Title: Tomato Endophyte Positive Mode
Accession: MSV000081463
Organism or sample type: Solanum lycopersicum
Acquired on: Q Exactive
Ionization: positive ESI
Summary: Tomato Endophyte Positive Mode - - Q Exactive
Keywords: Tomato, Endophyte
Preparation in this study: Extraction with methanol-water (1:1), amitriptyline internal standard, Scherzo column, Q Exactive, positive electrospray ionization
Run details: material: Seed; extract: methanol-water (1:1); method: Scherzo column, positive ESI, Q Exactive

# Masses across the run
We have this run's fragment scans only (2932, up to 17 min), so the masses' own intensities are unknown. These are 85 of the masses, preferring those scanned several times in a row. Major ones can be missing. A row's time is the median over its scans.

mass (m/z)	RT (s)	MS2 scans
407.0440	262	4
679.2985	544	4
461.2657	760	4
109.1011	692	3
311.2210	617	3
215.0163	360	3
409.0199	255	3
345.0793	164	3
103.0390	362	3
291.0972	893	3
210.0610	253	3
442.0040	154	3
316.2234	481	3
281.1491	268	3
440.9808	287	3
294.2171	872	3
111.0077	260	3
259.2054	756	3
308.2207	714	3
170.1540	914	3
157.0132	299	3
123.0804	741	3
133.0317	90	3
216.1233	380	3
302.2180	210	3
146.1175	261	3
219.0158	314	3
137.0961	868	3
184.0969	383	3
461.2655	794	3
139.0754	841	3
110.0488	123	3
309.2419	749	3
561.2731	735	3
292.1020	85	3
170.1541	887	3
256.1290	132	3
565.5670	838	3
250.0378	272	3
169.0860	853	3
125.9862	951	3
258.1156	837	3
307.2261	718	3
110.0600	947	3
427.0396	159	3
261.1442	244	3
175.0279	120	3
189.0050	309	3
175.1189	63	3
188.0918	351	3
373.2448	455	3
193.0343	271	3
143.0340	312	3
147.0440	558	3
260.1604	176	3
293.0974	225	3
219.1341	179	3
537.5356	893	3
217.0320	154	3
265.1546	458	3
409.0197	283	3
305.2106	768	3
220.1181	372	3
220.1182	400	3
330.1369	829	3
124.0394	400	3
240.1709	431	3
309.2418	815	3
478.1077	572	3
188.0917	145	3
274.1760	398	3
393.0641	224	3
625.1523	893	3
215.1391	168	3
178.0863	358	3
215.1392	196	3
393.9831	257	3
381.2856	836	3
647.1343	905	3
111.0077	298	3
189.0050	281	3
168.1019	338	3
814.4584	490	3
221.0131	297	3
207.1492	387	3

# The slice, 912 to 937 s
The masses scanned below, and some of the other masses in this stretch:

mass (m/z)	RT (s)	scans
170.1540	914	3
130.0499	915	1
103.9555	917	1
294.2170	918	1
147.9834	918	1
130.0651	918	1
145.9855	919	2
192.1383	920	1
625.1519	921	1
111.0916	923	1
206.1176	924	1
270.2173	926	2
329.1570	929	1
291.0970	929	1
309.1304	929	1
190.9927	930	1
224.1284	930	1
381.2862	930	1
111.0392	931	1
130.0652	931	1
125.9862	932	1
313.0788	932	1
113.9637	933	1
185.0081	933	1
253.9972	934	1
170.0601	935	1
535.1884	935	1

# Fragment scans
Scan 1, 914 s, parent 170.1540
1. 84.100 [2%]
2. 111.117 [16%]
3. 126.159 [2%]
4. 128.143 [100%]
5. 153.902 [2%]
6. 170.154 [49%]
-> Likely formula C10H19NO ([M+H]+, ion C10H20NO+). Confidence 0.90.
Fragment ions: 170.154: C10H20NO+ precursor; 128.143: C8H18N+ (C2H2O lost); 111.117: C8H15+ (C2H5NO lost)

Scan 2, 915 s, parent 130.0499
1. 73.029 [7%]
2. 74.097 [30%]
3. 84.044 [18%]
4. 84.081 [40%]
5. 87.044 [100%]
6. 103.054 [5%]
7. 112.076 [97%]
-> Ion formula probably C5H8NO3+. The call may need more than this one scan.

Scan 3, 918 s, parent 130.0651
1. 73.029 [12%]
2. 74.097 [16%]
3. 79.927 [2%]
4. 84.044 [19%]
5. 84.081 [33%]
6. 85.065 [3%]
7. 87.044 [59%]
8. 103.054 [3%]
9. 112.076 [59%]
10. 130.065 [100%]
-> Composition C9H8N+; not identified further. May be an in-source fragment.

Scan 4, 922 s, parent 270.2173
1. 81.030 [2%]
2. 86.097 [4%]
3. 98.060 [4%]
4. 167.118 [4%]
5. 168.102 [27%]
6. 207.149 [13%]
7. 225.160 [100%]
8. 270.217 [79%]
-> Likely formula C14H27N3O2 ([M+H]+, ion C14H28N3O2+). Confidence 0.90.
Fragment ions: 270.217: C14H28N3O2+ precursor; 225.160: C12H21N2O2+ (C2H7N lost); 207.149: C12H19N2O+; 168.102: C9H14NO2+; 98.060: C5H8NO+

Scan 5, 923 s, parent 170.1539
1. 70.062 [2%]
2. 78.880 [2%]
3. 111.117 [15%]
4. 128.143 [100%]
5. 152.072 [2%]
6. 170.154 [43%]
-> Likely formula C10H19NO ([M+H]+, ion C10H20NO+). Confidence 0.84.
Ranked candidates for C10H19NO [M+H]+: N-oct-7-enylacetamide, C=CCCCCCCNC(C)=O (12%); not listed (88%)
Fragment ions: 170.154: C10H20NO+ precursor; 128.143: C8H18N+ (C2H2O lost); 111.117: C8H15+ (C2H5NO lost)

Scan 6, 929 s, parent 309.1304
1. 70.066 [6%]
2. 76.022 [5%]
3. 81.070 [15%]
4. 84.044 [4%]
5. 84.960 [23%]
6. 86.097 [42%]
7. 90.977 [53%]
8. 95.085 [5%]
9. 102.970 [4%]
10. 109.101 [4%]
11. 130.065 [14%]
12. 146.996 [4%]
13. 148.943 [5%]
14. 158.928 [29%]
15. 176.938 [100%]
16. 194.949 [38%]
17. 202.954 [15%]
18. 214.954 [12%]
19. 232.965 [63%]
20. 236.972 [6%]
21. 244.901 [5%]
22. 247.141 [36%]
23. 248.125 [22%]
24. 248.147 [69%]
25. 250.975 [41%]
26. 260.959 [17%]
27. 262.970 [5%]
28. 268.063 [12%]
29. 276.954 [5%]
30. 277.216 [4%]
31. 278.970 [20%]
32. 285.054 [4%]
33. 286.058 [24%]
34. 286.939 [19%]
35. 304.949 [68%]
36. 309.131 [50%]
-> Low-mass fragments fit 130.065 C9H8N+, 86.097 C5H12N+, 81.070 C6H9+, 70.066 C4H8N+. Commonly read as 86.097 (leucine or isoleucine immonium), though other structures fit.

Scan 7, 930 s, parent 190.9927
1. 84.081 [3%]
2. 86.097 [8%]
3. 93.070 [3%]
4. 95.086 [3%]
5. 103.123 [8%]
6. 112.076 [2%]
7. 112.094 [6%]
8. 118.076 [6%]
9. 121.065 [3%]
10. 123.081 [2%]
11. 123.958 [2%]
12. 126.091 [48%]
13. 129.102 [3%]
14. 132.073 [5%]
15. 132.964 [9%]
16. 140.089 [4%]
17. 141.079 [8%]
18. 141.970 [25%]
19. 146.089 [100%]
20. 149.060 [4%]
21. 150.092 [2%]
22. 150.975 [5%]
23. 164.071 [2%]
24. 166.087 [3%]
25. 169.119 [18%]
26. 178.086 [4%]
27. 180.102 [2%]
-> Reads as inorganic or metal-containing ion. A better scan would help confirm this. Confidence 0.78.

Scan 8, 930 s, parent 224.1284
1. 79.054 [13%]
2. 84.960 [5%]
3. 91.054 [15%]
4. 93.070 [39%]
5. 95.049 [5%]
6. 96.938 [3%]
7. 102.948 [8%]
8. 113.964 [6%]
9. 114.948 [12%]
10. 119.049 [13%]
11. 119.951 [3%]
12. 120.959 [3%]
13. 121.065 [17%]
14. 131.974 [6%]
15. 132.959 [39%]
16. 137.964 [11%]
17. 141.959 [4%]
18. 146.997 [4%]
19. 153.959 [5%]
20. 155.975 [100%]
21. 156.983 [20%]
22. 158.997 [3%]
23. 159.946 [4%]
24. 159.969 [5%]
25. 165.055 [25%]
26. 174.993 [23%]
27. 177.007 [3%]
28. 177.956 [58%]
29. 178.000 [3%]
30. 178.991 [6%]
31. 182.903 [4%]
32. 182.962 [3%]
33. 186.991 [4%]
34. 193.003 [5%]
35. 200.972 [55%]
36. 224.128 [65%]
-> Composition C12H18NO3+; not identified further. A better scan would help confirm this. Much of the strong signal is not assigned to this ion.

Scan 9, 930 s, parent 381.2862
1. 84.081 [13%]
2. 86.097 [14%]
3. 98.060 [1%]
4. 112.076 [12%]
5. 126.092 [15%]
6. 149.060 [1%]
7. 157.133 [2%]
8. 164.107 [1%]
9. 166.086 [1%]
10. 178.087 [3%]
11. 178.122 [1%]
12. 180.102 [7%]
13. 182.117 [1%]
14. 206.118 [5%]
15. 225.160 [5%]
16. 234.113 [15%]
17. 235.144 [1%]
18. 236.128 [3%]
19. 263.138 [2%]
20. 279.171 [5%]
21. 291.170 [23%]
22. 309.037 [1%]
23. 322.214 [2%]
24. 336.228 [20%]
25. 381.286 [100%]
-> Candidate ion formulas, none certain: C20H37N4O3+, score 0.17. Losses from the precursor: C2H7N to 336.228. Low-mass fragments fit 126.092 C7H12NO+, 112.076 C6H10NO+, 86.097 C5H12N+, 84.081 C5H10N+. Commonly read as 86.097 (leucine or isoleucine immonium), 84.081 (lysine or pipecolate immonium), though other structures fit.

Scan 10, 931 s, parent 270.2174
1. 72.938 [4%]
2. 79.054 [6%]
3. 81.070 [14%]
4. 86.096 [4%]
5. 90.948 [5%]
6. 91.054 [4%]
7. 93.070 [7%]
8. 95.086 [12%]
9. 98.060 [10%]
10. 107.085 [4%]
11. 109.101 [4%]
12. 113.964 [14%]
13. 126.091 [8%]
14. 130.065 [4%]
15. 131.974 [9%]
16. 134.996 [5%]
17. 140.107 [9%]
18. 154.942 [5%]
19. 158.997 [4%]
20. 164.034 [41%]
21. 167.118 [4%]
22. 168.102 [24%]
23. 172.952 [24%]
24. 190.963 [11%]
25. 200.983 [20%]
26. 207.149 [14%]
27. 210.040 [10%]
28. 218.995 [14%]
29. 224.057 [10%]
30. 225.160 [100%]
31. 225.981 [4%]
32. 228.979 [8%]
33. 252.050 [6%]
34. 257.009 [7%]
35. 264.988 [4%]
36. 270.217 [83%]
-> Likely formula C14H27N3O2 ([M+H]+, ion C14H28N3O2+). A better scan would help confirm this. Confidence 0.85.
Fragment ions: 270.217: C14H28N3O2+ precursor; 225.160: C12H21N2O2+ (C2H7N lost); 207.149: C12H19N2O+; 168.102: C9H14NO2+; 167.118: C9H15N2O+; 140.107: C8H14NO+; 126.091: C7H12NO+; 109.101: C8H13+; 107.085: C8H11+; 98.060: C5H8NO+; 95.086: C7H11+; 93.070: C7H9+; 86.096: C5H12N+; 81.070: C6H9+; 79.054: C6H7+

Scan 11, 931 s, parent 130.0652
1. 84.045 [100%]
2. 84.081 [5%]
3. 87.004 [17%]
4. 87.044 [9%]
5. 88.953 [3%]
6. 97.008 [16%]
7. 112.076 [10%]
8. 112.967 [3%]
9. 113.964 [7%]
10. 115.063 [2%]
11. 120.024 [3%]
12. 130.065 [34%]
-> Ion formula probably C9H8N+. The call may need more than this one scan. Much of the strong signal is not assigned to this ion.

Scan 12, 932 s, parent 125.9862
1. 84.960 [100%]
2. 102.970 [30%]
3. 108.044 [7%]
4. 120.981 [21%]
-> Probably not a sample metabolite as such: calcium adduct ion, CaC3H4NO2+. Confidence 0.65.

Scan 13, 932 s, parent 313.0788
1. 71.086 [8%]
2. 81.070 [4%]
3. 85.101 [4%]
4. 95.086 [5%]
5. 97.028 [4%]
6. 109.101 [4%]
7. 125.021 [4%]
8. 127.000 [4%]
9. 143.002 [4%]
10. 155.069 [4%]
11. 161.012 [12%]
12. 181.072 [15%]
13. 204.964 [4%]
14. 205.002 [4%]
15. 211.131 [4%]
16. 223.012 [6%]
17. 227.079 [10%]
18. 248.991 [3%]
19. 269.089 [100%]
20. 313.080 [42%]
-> [M+Na]+ of C14H14N2O5; best candidate, uncertain: Malonyltryptophan, O=C(O)CC(=O)NC(Cc1c[nH]c2ccccc12)C(=O)O. Confidence 0.54.
Ranked candidates for C14H14N2O5 [M+Na]+: Malonyltryptophan, O=C(O)CC(=O)NC(Cc1c[nH]c2ccccc12)C(=O)O (54%); not listed (46%)
Fragment ions: 313.080: C14H14N2NaO5+ precursor; 269.089: C13H14N2NaO3+ (CO2 lost); 227.079: C11H12N2NaO2+ (C3H2O3 lost); 181.072: C9H11NO3+•; 95.086: C7H11+; 81.070: C6H9+

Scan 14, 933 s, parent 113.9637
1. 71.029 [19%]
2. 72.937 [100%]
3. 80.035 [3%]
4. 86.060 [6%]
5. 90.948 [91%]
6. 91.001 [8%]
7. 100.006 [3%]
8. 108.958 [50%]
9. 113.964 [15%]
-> Probably not a sample metabolite as such: iron adduct ion, FeC2H4NO+. Confidence 0.97.

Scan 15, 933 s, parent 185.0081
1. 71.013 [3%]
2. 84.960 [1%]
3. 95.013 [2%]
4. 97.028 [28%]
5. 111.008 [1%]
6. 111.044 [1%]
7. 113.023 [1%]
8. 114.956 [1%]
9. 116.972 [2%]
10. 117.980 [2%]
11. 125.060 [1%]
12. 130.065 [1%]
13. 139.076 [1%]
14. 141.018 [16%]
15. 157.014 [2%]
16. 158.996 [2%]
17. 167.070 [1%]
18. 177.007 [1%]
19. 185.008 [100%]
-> [M+H]+ of C7H4O6; a weak lead is Chelidonic acid, O=C(O)c1cc(=O)cc(C(=O)O)o1 or something close to it. Confidence 0.54. Likely class: Pyrans.
Ranked candidates for C7H4O6 [M+H]+: Chelidonic acid, O=C(O)c1cc(=O)cc(C(=O)O)o1 (47%); 4-oxopyran-2,3-dicarboxylic acid, O=C(O)c1occc(=O)c1C(=O)O (21%); not listed (32%)
Fragment ions: 185.008: C7H5O6+ precursor; 157.014: C6H5O5+ (CO lost); 141.018: C6H5O4+ (CO2 lost); 113.023: C5H5O3+ (C2O3 lost); 97.028: C5H5O2+ (C2O4 lost); 95.013: C5H3O2+ (C2H2O4 lost); 71.013: C3H3O2+

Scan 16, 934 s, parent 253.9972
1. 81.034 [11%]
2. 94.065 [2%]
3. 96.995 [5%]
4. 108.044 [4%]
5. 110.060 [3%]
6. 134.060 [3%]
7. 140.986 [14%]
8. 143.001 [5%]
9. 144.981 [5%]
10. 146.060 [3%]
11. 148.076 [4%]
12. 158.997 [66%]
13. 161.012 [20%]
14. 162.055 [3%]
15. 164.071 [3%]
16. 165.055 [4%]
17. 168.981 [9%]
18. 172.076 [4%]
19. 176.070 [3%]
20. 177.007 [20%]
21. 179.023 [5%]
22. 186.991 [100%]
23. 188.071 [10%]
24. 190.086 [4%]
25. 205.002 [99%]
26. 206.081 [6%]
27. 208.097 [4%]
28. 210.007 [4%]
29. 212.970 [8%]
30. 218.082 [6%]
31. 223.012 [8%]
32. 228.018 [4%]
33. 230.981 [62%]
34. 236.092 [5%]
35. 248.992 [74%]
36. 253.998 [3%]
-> Reads as metal adduct ion. Confidence 0.85.

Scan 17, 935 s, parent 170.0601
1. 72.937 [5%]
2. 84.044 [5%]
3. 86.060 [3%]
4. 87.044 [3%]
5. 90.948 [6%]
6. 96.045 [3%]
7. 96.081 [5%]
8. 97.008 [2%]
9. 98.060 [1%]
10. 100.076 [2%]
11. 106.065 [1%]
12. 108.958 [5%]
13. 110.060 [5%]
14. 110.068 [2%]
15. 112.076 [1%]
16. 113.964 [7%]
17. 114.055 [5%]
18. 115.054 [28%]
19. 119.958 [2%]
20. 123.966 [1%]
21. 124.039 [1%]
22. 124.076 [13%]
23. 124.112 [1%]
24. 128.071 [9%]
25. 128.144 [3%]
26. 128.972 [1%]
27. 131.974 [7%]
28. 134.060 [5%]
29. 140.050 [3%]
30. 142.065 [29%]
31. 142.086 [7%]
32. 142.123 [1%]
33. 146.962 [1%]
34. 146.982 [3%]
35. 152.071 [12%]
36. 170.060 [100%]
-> Composition C11H8NO+; not identified further.

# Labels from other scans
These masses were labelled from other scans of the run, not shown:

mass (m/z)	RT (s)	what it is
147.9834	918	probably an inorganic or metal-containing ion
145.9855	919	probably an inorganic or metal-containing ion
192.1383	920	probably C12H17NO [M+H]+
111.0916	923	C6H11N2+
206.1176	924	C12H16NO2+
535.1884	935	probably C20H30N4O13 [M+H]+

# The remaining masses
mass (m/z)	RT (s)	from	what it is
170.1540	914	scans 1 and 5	probably C10H19NO [M+H]+
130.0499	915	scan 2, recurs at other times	tentatively C5H8NO3+ (perhaps background, or a peak's tail)
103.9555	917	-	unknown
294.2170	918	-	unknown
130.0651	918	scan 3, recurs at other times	probably C9H8N+ (perhaps background, or a peak's tail)
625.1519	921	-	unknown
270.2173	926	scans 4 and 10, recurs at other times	probably C14H27N3O2 [M+H]+ (perhaps background, or a peak's tail)
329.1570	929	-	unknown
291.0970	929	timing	probably [M+H]+ of the molecule that gives 313.0788 (tentatively Malonyltryptophan)
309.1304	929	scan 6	unknown
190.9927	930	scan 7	probably an inorganic or metal-containing ion
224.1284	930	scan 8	probably C12H18NO3+ (the spectrum may be mixed)
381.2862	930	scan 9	unknown
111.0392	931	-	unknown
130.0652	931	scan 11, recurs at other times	tentatively C9H8N+ (the spectrum may be mixed) (perhaps background, or a peak's tail)
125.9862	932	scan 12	probably a calcium adduct ion
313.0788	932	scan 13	tentatively Malonyltryptophan, C14H14N2O5 [M+Na]+
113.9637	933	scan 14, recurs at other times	probably an iron adduct ion (perhaps background, or a peak's tail)
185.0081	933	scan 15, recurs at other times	tentatively Chelidonic acid or an isomer, C7H4O6 [M+H]+ (perhaps background, or a peak's tail)
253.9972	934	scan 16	probably a metal adduct ion
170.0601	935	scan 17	probably C11H8NO+

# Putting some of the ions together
- At 932 s, 2 masses probably come from one molecule, tentatively Malonyltryptophan (C14H14N2O5): 313.0788 [M+Na]+ and 291.0970 [M+H]+.